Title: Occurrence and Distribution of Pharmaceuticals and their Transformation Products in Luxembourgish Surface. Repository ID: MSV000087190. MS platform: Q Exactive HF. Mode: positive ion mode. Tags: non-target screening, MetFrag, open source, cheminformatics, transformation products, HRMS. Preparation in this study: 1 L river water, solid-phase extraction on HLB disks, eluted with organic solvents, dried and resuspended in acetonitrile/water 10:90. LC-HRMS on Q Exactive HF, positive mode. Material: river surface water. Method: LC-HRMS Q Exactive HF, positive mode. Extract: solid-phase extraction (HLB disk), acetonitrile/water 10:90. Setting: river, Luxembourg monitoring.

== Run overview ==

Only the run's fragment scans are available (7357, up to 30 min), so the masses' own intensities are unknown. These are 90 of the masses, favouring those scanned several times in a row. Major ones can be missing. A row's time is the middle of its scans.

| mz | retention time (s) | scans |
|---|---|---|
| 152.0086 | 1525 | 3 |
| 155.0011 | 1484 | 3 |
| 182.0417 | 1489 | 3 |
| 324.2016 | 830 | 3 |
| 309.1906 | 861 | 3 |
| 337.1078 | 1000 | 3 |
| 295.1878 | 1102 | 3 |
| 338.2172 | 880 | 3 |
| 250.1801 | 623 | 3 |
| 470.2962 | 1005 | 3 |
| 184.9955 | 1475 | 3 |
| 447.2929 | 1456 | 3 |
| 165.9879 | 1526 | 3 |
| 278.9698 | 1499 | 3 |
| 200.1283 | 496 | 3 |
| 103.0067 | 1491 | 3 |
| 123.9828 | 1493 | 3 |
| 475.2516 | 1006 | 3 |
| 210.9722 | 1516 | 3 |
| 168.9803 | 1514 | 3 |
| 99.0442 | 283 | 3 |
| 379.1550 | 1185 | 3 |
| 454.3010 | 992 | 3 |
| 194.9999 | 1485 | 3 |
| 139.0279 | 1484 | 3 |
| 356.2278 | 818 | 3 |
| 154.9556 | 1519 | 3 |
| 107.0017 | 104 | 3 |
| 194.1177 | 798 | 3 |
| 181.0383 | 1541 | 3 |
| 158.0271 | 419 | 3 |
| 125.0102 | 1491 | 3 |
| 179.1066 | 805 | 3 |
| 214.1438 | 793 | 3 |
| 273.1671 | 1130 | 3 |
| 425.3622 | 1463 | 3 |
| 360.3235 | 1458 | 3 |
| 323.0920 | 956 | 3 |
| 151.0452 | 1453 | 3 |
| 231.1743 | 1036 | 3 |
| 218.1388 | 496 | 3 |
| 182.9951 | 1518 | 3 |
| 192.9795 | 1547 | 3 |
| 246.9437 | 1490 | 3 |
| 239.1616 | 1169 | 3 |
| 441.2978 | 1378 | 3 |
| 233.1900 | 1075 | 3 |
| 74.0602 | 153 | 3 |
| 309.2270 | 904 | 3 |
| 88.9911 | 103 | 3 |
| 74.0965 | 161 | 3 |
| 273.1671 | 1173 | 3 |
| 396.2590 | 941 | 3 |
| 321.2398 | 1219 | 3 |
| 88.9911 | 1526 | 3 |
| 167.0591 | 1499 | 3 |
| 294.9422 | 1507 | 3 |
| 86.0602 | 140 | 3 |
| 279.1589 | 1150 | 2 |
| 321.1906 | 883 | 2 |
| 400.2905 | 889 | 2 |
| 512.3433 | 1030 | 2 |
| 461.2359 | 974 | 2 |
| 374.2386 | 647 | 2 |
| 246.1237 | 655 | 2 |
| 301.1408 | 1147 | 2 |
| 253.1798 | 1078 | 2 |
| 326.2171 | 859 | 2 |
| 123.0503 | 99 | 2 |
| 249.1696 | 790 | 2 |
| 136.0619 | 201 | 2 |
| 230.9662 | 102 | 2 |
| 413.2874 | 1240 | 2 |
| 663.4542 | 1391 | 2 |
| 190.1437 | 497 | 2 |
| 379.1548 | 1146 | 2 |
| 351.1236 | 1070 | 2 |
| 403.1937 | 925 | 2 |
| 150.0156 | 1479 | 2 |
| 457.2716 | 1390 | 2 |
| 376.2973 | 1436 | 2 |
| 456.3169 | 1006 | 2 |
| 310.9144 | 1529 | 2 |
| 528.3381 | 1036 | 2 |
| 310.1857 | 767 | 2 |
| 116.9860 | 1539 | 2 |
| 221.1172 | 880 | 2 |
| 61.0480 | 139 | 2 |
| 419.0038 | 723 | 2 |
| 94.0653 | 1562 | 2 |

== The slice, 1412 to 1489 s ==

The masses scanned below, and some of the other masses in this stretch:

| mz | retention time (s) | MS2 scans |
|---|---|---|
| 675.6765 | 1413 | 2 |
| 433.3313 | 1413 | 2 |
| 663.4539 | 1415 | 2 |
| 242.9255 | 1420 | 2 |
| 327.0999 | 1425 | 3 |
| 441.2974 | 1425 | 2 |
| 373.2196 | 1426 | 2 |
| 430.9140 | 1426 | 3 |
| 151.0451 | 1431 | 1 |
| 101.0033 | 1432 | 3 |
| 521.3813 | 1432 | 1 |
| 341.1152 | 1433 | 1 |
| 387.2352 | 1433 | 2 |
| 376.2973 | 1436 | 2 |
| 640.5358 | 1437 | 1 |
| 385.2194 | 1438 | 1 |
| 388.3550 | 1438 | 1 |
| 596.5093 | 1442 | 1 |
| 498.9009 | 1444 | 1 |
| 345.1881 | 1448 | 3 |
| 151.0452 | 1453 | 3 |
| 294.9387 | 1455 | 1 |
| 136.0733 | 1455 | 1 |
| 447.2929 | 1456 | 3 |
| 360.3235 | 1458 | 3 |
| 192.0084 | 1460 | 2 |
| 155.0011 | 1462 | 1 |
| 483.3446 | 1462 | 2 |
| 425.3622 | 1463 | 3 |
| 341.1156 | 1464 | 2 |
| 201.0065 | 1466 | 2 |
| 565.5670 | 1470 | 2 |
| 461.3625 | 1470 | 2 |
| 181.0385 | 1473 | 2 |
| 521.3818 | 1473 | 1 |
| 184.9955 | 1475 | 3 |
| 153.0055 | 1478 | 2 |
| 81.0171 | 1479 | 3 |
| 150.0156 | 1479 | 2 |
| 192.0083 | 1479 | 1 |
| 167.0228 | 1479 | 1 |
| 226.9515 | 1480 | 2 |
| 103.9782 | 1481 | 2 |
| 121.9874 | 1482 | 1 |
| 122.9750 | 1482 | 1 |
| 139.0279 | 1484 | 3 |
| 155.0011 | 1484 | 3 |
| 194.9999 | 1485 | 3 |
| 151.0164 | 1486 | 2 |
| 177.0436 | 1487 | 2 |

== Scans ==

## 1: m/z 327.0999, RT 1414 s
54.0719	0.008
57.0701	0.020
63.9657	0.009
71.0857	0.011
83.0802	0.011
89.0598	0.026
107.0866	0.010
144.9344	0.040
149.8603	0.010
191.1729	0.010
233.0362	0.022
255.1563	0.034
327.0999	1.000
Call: Low-mass fragments fit 89.0598 C4H9O2+, 71.0857 C5H11+, 57.0701 C4H9+.

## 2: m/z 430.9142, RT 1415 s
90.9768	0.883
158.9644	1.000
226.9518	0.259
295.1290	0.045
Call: Likely salt cluster ion. (p = 0.84)

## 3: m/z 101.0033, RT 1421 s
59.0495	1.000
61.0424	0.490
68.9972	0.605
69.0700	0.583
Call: Ion formula C2H6NaOS+; adduct and structure open. Another ion of the same compound would help confirm this.

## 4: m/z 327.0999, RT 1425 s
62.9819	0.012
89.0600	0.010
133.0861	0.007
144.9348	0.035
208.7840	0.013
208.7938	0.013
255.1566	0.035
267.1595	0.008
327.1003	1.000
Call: Low-mass fragments fit 133.0861 C6H13O3+, 89.0600 C4H9O2+.

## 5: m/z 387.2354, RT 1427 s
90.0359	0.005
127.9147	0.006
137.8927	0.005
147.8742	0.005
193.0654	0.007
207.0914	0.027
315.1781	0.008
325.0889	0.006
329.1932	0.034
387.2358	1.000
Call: Unknown.

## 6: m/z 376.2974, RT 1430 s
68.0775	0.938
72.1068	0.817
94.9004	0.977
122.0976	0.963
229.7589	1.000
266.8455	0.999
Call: Tentative composition C22H43KNO+. Another ion of the same compound would help confirm this.

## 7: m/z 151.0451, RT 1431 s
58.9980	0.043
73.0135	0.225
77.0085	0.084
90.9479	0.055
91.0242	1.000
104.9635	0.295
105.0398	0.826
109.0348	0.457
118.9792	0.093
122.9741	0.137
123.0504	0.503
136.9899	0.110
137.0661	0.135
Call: Mass differences fit CO to 123.0504, C2H2O to 109.0348, CH2O2 to 105.0398, C2H4O2 to 91.0242.

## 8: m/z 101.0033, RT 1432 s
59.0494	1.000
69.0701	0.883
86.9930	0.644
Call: Ion formula C2H6NaOS+; adduct and structure open. Another ion of the same compound would help confirm this.

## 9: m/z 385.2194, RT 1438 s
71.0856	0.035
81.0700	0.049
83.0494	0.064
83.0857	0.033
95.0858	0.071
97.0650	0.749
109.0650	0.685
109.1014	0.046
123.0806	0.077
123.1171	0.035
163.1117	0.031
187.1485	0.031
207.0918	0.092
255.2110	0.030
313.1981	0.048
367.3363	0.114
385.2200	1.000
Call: Tentative composition C24H33O2S+. (p = 0.56).
Peak formulas, by exact mass: 71.0856: C5H11+; 81.0700: C6H9+; 83.0494: C5H7O+; 83.0857: C6H11+; 95.0858: C7H11+; 97.0650: C6H9O+; 109.0650: C7H9O+; 109.1014: C8H13+; 123.0806: C8H11O+; 123.1171: C9H15+; 163.1117: C11H15O+; 187.1485: C14H19+; 255.2110: C19H27+; 313.1981: C21H29S+ (loss of C3H4O2); 385.2200: C24H33O2S+ precursor
Structure candidates, most likely first: Spiroxasone, CC(=O)SC1CC2=CC(=O)CCC2(C)C2CCC3(C)C(CCC34CCCO4)C12 as [M+H-H2O]+ 0.08; CC12CCC(=O)C=C1CC(C(=S)C=O)C1C2CCC2(C)C1CCC21CCC1 as [M+H]+ 0.07; something else 0.85

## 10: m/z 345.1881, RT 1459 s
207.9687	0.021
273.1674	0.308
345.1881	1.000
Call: Tentative composition C15H30NaO7+. This scan alone may not settle the call. (p = 0.77).
Peak formulas, by exact mass: 273.1674: C12H26NaO5+ (loss of C3H4O2); 345.1881: C15H30NaO7+ precursor

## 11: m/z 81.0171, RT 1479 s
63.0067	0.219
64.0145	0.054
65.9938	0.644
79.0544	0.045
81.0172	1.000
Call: Mass differences fit H2O to 63.0067.

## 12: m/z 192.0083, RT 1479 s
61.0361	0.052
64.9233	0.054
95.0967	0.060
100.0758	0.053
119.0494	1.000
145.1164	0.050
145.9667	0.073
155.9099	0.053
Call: Likely inorganic or metal-containing ion. This scan alone may not settle the call. (p = 0.78)

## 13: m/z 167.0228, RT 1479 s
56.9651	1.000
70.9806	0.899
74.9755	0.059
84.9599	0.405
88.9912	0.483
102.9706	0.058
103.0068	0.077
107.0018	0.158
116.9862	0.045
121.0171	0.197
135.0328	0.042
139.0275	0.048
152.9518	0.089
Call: Likely inorganic or metal-containing ion. (p = 0.80)

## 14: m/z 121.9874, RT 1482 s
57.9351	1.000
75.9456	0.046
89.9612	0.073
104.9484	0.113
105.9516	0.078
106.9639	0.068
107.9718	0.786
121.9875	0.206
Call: Likely inorganic or metal-containing ion. (p = 0.80)

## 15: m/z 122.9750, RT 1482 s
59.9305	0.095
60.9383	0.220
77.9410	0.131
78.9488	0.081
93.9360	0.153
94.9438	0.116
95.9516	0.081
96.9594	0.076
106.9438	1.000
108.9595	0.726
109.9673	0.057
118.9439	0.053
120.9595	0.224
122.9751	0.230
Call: Likely inorganic or metal-containing ion. (p = 0.80)

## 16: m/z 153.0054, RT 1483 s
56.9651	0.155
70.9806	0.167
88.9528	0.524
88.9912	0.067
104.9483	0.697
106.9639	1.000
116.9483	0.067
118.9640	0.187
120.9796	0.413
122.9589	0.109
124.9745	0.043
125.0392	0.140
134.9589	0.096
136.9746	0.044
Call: Likely inorganic or metal-containing ion. (p = 0.80)

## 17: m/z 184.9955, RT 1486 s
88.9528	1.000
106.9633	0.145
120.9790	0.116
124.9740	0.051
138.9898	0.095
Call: Likely inorganic or metal-containing ion. (p = 0.80)

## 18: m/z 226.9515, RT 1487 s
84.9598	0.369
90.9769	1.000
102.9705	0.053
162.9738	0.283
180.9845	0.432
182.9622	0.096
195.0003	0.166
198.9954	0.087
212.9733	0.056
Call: Likely salt cluster ion. (p = 0.80)

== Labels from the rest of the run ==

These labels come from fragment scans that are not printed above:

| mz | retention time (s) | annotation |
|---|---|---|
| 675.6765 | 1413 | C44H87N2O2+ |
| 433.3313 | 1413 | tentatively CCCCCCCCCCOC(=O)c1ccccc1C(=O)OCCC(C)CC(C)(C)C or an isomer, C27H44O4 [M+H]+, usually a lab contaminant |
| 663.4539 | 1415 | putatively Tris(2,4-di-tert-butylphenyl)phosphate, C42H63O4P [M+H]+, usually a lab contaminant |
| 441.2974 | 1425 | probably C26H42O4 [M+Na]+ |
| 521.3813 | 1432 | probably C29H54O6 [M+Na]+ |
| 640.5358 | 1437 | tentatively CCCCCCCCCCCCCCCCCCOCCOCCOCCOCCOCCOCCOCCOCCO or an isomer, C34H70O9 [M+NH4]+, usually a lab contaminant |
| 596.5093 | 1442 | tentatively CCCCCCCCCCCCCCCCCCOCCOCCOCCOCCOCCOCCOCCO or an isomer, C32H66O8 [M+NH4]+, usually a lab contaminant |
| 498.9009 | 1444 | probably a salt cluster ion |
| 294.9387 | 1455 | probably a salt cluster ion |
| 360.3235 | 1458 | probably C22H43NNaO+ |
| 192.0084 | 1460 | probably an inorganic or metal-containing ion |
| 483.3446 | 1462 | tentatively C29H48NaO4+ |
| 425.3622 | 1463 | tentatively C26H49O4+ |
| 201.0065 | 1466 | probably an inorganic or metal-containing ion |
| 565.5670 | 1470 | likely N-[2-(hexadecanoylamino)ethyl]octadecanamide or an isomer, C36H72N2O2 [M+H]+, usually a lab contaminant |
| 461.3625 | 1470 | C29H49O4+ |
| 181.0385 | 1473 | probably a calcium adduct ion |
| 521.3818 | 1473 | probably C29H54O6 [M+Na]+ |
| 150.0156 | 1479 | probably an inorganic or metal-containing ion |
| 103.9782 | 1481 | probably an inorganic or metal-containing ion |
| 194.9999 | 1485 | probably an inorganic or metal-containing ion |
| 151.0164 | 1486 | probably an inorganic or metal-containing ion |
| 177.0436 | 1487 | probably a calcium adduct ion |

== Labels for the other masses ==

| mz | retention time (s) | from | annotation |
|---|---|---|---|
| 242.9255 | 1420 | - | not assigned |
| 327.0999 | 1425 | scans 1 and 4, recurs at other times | not assigned (perhaps background, or a peak's tail) |
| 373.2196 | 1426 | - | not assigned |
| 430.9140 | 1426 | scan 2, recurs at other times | probably a salt cluster ion (perhaps background, or a peak's tail) |
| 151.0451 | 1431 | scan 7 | not assigned |
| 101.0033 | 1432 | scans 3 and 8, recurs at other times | probably C2H6NaOS+ (perhaps background, or a peak's tail) |
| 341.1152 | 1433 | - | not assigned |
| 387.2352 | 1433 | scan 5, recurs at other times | not assigned (perhaps background, or a peak's tail) |
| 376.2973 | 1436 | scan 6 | tentatively C22H43KNO+ |
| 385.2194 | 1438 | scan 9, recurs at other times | tentatively C24H33O2S+ (perhaps background, or a peak's tail) |
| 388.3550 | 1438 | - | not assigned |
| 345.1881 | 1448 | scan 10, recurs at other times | tentatively C15H30NaO7+ (perhaps background, or a peak's tail) |
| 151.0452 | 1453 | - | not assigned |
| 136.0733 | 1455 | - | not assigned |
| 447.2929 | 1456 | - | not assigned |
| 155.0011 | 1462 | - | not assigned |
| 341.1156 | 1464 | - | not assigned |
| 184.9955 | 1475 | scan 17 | probably an inorganic or metal-containing ion |
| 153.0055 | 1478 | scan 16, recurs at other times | probably an inorganic or metal-containing ion (perhaps background, or a peak's tail) |
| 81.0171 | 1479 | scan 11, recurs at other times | not assigned (perhaps background, or a peak's tail) |
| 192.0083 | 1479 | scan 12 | probably an inorganic or metal-containing ion |
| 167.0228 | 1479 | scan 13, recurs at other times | probably an inorganic or metal-containing ion (perhaps background, or a peak's tail) |
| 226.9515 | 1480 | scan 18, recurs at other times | probably a salt cluster ion (perhaps background, or a peak's tail) |
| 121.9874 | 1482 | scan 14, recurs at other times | probably an inorganic or metal-containing ion (perhaps background, or a peak's tail) |
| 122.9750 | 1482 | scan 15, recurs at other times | probably an inorganic or metal-containing ion (perhaps background, or a peak's tail) |
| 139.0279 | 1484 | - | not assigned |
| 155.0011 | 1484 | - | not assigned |